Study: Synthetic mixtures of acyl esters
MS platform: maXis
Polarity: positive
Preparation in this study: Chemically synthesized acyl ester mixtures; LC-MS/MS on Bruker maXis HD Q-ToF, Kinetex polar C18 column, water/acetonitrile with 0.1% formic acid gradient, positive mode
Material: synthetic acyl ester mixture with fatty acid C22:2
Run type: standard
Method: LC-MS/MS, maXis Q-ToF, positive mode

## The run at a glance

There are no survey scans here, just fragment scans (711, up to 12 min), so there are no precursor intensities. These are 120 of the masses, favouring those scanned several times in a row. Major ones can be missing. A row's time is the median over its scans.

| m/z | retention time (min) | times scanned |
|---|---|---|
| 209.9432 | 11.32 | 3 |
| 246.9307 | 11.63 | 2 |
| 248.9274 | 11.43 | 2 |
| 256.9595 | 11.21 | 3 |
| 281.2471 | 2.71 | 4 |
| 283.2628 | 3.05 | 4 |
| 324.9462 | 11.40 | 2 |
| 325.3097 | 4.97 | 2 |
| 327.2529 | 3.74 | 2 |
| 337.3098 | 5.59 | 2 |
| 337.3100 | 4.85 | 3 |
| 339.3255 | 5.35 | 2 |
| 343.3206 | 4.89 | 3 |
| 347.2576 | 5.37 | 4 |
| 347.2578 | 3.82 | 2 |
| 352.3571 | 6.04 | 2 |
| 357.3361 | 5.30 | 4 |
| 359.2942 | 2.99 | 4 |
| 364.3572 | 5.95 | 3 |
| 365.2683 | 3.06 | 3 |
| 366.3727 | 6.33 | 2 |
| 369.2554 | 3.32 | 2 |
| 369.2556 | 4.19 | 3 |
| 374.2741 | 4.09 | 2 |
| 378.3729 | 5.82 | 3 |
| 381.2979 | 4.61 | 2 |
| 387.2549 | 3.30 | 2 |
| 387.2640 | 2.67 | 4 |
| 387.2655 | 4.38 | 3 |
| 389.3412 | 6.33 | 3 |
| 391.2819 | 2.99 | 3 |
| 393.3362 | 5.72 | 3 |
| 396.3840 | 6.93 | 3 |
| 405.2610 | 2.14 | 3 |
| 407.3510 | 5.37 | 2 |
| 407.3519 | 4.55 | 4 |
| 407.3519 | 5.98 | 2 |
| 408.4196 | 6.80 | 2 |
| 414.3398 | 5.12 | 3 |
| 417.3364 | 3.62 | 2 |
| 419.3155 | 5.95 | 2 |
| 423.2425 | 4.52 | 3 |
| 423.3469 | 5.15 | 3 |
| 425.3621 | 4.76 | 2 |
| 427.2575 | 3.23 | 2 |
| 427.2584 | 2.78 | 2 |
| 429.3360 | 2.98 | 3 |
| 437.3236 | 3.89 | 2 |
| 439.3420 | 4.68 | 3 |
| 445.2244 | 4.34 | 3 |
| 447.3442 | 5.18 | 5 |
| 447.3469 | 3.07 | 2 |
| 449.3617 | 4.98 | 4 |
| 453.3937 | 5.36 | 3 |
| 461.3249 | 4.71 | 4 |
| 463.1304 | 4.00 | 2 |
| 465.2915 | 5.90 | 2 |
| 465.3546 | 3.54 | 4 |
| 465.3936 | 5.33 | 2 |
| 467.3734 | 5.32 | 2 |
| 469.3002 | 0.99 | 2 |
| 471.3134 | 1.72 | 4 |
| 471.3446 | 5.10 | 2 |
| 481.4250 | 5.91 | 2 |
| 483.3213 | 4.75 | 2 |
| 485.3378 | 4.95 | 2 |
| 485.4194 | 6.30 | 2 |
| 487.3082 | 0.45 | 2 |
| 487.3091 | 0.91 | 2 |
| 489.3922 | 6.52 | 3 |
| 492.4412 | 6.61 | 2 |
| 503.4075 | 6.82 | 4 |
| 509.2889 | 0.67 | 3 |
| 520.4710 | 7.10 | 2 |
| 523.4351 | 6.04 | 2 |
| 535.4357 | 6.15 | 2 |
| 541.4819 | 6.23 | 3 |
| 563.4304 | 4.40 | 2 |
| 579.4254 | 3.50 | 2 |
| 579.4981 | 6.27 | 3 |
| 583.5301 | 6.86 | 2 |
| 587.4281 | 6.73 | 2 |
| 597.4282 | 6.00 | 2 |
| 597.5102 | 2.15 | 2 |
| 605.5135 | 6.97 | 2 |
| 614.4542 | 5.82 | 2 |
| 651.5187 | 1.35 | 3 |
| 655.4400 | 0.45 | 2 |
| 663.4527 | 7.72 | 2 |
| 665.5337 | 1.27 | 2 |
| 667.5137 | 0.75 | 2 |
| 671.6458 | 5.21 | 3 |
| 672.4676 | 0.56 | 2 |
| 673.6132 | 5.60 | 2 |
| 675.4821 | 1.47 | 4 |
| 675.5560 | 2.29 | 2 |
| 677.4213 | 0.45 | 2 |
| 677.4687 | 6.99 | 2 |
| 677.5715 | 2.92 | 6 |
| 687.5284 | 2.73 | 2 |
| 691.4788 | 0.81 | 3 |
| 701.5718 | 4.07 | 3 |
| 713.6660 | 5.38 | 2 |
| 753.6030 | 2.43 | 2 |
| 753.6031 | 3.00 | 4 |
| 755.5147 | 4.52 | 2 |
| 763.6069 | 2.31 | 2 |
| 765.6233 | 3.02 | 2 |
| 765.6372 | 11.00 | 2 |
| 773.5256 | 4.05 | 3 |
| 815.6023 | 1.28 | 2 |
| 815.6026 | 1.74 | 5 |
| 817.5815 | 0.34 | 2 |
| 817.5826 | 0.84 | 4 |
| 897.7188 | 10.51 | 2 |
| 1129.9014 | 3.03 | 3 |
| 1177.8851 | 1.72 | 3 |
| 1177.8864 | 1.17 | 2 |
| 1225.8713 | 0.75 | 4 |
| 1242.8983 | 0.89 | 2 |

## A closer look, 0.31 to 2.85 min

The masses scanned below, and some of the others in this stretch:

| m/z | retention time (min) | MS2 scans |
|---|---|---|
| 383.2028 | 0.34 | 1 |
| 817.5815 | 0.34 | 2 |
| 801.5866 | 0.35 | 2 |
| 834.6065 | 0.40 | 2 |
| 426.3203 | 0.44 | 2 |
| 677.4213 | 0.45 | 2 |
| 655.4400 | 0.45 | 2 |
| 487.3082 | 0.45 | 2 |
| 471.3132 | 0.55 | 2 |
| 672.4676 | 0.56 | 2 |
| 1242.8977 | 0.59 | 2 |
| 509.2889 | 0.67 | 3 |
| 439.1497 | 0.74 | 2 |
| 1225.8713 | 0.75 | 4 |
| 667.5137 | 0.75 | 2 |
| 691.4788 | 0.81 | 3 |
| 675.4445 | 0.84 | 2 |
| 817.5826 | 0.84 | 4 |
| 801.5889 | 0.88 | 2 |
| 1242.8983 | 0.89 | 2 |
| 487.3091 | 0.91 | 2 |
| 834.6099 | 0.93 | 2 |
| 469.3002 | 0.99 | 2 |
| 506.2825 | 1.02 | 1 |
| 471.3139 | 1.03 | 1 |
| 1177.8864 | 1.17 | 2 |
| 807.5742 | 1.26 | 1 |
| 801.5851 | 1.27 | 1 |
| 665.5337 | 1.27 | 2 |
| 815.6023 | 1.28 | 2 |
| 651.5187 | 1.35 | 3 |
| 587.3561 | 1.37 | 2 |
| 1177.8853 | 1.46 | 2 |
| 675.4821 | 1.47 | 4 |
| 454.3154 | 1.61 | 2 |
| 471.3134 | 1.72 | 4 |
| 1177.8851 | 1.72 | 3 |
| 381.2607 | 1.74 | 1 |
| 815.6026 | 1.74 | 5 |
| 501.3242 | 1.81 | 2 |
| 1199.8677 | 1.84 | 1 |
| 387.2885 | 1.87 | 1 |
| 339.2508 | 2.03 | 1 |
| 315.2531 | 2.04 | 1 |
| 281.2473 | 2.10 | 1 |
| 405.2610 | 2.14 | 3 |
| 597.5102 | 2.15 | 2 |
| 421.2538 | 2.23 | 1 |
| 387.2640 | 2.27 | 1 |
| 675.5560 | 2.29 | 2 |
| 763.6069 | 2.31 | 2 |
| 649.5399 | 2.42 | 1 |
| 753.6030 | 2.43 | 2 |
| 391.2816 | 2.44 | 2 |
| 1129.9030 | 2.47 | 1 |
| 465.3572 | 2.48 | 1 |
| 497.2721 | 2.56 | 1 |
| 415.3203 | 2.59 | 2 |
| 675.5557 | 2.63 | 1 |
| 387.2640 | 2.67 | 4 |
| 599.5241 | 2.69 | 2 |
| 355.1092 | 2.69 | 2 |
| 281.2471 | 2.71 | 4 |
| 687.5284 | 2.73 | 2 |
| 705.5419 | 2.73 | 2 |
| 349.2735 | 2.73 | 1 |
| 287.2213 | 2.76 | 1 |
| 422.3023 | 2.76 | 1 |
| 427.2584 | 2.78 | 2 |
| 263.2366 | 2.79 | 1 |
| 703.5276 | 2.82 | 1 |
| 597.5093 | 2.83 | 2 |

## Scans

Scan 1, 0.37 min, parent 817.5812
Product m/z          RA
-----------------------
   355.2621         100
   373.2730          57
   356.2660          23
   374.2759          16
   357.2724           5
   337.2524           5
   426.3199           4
Composition C48H81O10+; not identified further.
Fragment ions: 337.2524: C24H33O+; 355.2621: C24H35O2+; 373.2730: C24H37O3+

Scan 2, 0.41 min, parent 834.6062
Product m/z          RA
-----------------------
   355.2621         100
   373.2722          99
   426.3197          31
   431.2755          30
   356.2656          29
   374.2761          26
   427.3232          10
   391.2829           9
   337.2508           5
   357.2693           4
Composition C48H84NO10+; not identified further.
Fragment ions: 337.2508: C24H33O+; 355.2621: C24H35O2+; 373.2722: C24H37O3+; 391.2829: C24H39O4+; 426.3197: C24H44NO5+

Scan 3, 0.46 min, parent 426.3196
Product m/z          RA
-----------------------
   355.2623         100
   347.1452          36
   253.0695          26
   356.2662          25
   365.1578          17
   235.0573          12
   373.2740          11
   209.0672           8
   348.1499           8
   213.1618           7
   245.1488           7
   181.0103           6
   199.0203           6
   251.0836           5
[M+NH4]+ of C24H40O5: cholic acid, CC(CCC(=O)O)C1CCC2C3C(O)CC4CC(O)CCC4(C)C3CC(O)C12C, or an isomer much like it. Some main peaks are unassigned, so the spectrum may be mixed.

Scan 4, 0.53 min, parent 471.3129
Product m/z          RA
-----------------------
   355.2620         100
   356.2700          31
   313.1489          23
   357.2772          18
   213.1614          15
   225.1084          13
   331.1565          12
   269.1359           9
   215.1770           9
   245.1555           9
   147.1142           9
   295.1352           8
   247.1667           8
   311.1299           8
No confident formula. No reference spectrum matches.

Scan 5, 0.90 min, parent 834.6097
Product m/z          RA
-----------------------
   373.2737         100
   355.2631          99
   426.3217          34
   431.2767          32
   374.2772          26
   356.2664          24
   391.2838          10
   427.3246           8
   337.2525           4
Composition C48H84NO10+; not identified further.
Fragment ions: 337.2525: C24H33O+; 355.2631: C24H35O2+; 373.2737: C24H37O3+; 391.2838: C24H39O4+; 426.3217: C24H44NO5+; 431.2767: C26H39O5+

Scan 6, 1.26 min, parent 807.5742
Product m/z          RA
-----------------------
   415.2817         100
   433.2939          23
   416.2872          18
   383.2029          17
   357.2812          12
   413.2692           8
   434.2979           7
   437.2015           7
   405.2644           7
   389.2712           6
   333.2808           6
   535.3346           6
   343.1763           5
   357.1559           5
Composition C48H80NaO8+; not identified further.
Fragment ions: 383.2029: C18H32NaO7+; 405.2644: C24H37O5+; 413.2692: C26H37O4+; 433.2939: C26H41O5+

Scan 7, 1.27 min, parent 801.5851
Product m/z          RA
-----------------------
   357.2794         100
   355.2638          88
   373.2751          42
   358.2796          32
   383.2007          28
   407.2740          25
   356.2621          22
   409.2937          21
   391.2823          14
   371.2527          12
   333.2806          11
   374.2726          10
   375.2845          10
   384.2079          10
Ion formula probably C48H81O9+.
Fragment ions: 355.2638: C24H35O2+; 357.2794: C24H37O2+; 383.2007: C27H27O2+; 391.2823: C24H39O4+; 407.2740: C31H35+; 409.2937: C24H41O5+

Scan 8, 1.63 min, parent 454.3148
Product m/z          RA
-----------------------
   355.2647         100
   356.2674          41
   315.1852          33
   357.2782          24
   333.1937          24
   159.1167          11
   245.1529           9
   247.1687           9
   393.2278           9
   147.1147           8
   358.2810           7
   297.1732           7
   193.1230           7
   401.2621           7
Small ions: 159.1167 C12H15+. No confident formula. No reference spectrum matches.

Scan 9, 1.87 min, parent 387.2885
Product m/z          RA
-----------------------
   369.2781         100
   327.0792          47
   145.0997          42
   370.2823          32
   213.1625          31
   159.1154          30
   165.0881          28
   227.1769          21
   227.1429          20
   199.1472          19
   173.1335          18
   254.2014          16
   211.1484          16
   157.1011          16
Composition C25H39O3+; not identified further.

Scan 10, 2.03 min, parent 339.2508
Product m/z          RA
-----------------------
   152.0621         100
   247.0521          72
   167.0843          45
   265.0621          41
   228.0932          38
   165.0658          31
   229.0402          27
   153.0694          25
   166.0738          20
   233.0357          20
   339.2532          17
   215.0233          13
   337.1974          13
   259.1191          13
No confident formula. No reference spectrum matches.

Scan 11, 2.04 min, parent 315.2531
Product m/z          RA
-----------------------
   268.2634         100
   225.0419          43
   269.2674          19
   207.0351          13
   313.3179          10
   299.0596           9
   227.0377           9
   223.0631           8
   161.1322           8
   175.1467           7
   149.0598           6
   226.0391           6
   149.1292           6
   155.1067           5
Ion formula probably C18H35O4+. The call may need more than this one scan. Some main peaks are unassigned, so the spectrum may be mixed.

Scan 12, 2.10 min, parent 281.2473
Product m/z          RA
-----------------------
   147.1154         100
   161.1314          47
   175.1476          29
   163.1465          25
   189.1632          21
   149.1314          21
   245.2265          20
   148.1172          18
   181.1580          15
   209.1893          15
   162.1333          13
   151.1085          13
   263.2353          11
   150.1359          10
Ion formula probably C18H33O2+. This scan alone may not settle the call.

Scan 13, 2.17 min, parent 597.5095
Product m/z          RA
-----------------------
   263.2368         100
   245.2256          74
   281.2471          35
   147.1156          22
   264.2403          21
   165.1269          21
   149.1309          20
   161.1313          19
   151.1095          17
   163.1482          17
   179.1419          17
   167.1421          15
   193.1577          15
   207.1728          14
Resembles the [M+H]+ spectrum of *OC(CC=CCCCCCCCC(=O)O)CCCCCC with * = one 18:1 acyl chain (m/z 563.5034); the precursor differs by +H2O2. Likely C36H68O6, observed as [M+H]+. Suggests two hydroxyls across a double bond. Treat the relationship as a lead only.
Fragment ions: 165.1269: C11H17O+; 167.1421: C11H19O+; 179.1419: C12H19O+; 193.1577: C13H21O+; 245.2256: C18H29+; 263.2368: C18H31O+

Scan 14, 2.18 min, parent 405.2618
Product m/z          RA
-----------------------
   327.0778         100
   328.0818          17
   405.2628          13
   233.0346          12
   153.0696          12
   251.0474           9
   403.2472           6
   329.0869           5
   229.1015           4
Ion formula probably C24H37O5+. This scan alone may not settle the call. Some main peaks are unassigned, so the spectrum may be mixed.

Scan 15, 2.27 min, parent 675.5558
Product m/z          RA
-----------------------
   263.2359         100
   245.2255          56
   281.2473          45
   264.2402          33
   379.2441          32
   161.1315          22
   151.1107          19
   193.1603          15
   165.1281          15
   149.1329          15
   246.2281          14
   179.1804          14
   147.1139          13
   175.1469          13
C42H75O6+; most likely C42H74O6 as [M+H]+. No structure assigned.
Fragment ions: 245.2255: C18H29+; 263.2359: C18H31O+; 281.2473: C18H33O2+

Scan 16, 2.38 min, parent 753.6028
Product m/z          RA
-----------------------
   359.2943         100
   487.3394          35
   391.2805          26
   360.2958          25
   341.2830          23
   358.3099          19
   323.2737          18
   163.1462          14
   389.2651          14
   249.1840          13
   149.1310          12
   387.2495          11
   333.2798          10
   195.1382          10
Composition C48H81O6+; not identified further. Class: Steroids and steroid derivatives.
Fragment ions: 195.1382: C12H19O2+; 249.1840: C16H25O2+; 323.2737: C24H35+; 341.2830: C24H37O+; 359.2943: C24H39O2+; 487.3394: C30H47O5+

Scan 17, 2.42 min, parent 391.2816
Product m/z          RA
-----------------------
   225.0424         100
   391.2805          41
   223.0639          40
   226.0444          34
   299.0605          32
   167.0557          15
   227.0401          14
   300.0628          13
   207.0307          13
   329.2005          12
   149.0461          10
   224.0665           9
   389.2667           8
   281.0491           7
Reads as siloxane background ion.

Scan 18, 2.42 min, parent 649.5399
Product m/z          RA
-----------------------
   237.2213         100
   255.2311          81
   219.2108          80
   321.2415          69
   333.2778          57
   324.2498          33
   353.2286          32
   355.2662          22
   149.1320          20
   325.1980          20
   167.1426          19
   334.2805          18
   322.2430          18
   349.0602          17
Ion formula probably C40H73O6+.
Fragment ions: 167.1426: C11H19O+; 219.2108: C16H27+; 237.2213: C16H29O+; 255.2311: C16H31O2+; 321.2415: C20H33O3+

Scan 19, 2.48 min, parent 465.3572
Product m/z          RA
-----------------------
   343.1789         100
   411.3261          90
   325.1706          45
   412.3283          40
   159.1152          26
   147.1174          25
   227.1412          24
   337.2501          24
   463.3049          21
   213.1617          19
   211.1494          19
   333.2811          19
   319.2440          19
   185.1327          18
Mass differences fit 3 H2O to 411.3261. No confident formula. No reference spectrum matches.

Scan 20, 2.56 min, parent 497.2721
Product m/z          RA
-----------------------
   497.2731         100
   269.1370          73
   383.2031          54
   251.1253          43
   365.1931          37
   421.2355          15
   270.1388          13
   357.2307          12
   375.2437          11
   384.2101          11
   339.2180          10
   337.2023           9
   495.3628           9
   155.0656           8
C24H42NaO9+; most likely C24H42O9 as [M+Na]+. No structure assigned.
Fragment ions: 251.1253: C12H20NaO4+; 269.1370: C14H21O5+; 365.1931: C18H30NaO6+; 383.2031: C18H32NaO7+; 497.2731: precursor

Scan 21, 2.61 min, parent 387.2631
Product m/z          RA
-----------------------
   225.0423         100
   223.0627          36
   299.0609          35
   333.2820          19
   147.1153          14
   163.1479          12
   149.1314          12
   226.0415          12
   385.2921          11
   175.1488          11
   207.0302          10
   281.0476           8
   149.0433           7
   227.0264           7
Composition C23H35N2O3+; not identified further. Some main peaks are unassigned, so the spectrum may be mixed.

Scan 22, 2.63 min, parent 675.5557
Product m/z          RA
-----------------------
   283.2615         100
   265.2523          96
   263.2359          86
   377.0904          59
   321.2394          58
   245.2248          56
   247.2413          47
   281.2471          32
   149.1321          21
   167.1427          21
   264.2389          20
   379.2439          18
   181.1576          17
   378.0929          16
Composition C42H75O6+; not identified further.
Fragment ions: 167.1427: C11H19O+; 181.1576: C12H21O+; 245.2248: C18H29+; 247.2413: C18H31+; 263.2359: C18H31O+; 265.2523: C18H33O+; 281.2471: C18H33O2+; 283.2615: C18H35O2+

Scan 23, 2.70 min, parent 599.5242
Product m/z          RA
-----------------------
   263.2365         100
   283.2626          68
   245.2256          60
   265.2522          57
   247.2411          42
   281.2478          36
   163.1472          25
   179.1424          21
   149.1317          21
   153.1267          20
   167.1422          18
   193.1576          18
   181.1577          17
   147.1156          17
Ion formula probably C36H71O6+.
Fragment ions: 167.1422: C11H19O+; 179.1424: C12H19O+; 181.1577: C12H21O+; 193.1576: C13H21O+; 245.2256: C18H29+; 247.2411: C18H31+; 263.2365: C18H31O+; 265.2522: C18H33O+; 281.2478: C18H33O2+; 283.2626: C18H35O2+
Possible structures for C36H70O6 [M+H]+ (probability): 12-hydroxy-2-(12-hydroxyoctadecanoyloxy)octadecanoic acid, CCCCCCC(O)CCCCCCCCCCC(=O)OC(CCCCCCCCCC(O)CCCCCC)C(=O)O (4%); CCCCCCC(O)CCCCCCCCCCC(=O)OC(CCCCCC)CCC(O)CCCCCCCC(=O)O (in silico) (3%); CCCCCCC(CCCCCCCCCCC(=O)O)OC(=O)CCCCCCCCCCC(O)CCCCCCO (in silico) (3%); not listed (90%)

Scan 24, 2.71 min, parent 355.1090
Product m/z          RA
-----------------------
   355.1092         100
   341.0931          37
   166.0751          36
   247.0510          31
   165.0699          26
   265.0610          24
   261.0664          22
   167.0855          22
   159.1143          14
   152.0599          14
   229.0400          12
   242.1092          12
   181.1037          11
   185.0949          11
Ion formula probably C20H20O4P+.

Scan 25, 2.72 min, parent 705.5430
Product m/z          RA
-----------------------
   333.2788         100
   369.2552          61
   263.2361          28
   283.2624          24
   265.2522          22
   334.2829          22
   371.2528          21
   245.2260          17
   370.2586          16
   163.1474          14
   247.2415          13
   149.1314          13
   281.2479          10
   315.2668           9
No confident formula. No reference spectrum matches.

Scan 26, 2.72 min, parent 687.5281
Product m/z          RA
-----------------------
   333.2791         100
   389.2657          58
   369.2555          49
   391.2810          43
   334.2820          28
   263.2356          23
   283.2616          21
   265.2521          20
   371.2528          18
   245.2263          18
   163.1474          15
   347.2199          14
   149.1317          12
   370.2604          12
No confident formula. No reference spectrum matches.

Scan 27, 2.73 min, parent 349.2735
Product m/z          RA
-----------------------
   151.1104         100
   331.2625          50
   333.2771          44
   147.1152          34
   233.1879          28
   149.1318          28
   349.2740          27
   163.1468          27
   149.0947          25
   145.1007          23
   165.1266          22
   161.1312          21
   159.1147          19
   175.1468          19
C22H37O3+; most likely C22H36O3 as [M+H]+. No structure assigned.

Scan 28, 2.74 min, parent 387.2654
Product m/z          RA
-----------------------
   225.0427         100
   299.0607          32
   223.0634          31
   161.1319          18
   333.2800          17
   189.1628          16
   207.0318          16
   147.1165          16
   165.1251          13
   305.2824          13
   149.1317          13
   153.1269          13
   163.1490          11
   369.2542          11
Composition C23H35N2O3+; not identified further. Some main peaks are unassigned, so the spectrum may be mixed.

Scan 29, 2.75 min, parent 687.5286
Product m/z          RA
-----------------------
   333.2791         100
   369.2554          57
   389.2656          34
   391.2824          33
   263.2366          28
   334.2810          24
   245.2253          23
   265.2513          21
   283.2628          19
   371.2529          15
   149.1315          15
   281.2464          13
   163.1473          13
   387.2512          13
No confident formula. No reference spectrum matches.

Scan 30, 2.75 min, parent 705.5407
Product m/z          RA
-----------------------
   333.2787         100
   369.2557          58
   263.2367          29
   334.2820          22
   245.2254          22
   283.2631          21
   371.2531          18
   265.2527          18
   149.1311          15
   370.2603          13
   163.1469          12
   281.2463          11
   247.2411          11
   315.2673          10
No confident formula. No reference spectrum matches.

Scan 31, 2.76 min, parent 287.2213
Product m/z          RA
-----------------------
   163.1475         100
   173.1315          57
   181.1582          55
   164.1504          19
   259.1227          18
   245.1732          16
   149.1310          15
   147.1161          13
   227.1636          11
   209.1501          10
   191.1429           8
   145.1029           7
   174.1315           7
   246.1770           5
C16H31O4+; most likely C16H30O4 as [M+H]+. No structure assigned.

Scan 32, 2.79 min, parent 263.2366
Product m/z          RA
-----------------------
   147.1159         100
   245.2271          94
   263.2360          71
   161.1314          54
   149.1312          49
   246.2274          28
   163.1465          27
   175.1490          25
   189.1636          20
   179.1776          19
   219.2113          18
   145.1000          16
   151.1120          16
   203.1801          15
Composition C18H31O+; not identified further.
Fragment ions: 189.1636: C14H21+; 219.2113: C16H27+; 245.2271: C18H29+; 263.2360: precursor

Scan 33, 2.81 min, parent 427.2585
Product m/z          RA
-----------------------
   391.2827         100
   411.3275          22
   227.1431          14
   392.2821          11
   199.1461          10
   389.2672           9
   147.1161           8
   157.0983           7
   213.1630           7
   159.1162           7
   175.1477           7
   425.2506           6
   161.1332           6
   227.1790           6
Small ions: 159.1162 C12H15+. No confident formula. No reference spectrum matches.

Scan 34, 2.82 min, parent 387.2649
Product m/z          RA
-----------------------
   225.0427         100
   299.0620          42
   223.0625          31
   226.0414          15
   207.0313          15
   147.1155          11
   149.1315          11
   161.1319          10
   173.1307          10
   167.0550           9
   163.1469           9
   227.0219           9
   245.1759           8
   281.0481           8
Composition C23H35N2O3+; not identified further. Some main peaks are unassigned, so the spectrum may be mixed.

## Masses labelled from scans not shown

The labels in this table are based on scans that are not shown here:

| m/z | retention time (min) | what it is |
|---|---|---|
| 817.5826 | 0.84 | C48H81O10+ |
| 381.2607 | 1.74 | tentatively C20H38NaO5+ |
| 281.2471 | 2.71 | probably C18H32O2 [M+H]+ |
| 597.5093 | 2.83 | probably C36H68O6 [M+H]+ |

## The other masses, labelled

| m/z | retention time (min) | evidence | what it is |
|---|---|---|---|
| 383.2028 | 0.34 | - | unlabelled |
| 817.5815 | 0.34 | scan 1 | C48H81O10+ |
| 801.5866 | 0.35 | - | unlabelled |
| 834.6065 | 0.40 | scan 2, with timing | probably [2M+NH4]+ of the molecule that gives 426.3203 (likely cholic acid or an isomer) |
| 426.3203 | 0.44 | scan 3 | likely cholic acid or an isomer, C24H40O5 [M+NH4]+ (the spectrum may be mixed) |
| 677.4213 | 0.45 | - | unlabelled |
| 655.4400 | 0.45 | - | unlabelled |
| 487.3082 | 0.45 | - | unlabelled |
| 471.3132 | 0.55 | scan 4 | unlabelled |
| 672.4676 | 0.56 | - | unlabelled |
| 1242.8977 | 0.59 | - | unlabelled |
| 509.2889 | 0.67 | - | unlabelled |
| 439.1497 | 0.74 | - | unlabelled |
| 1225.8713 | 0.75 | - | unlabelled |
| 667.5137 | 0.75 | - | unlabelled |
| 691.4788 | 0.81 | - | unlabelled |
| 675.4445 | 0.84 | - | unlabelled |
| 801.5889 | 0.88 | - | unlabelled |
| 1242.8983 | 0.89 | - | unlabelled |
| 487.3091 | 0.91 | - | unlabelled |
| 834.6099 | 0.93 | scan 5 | C48H84NO10+ |
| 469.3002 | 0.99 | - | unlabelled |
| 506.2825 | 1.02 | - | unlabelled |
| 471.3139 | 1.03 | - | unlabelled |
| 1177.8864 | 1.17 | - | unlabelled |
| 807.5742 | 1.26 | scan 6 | C48H80NaO8+ |
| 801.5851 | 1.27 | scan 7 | tentatively C48H81O9+ |
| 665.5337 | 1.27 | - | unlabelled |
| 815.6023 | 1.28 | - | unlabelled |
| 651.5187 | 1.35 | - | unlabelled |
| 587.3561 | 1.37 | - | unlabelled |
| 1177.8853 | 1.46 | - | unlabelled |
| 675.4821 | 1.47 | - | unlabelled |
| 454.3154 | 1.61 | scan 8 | unlabelled |
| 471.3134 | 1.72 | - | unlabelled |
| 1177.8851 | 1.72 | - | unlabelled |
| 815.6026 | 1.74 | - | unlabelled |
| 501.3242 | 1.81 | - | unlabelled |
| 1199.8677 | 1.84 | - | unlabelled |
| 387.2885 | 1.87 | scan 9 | probably C25H39O3+ |
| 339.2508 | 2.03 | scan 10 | unlabelled |
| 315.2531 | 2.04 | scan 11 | tentatively C18H35O4+ (the spectrum may be mixed) |
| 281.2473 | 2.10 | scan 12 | tentatively C18H33O2+ |
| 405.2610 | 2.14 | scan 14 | tentatively C24H37O5+ (the spectrum may be mixed) |
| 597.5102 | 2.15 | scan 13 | probably C36H68O6 [M+H]+ |
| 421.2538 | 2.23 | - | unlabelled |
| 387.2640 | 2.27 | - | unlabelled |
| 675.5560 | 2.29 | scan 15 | probably C42H74O6 [M+H]+ |
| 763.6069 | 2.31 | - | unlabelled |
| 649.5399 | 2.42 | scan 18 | tentatively C40H73O6+ |
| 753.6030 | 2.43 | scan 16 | C48H81O6+ |
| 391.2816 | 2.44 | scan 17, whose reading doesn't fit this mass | unlabelled |
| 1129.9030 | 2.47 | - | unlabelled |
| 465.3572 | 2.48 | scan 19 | unlabelled |
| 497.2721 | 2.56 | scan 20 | probably C24H42O9 [M+Na]+ |
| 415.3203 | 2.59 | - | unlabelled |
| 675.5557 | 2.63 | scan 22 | C42H75O6+ |
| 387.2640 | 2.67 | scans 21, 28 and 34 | probably C23H35N2O3+ (the spectrum may be mixed) |
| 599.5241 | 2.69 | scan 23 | tentatively C36H71O6+ |
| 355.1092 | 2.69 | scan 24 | tentatively C20H20O4P+ |
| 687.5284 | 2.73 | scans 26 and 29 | unlabelled |
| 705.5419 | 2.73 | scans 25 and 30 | unlabelled |
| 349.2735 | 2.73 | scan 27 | probably C22H36O3 [M+H]+ |
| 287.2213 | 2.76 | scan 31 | probably C16H30O4 [M+H]+ |
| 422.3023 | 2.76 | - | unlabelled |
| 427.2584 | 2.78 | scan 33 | unlabelled |
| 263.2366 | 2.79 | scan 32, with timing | probably [M+H-H2O]+ of the molecule that gives 281.2471 (C18H32O2) |
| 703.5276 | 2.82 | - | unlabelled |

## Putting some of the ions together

- At 0.44 min, 2 masses probably come from one molecule, likely cholic acid or an isomer (C24H40O5): 426.3203 [M+NH4]+ and 834.6065 [2M+NH4]+.
- At 2.71 min, 2 masses probably come from one molecule, C18H32O2: 281.2471 [M+H]+ and 263.2366 [M+H-H2O]+.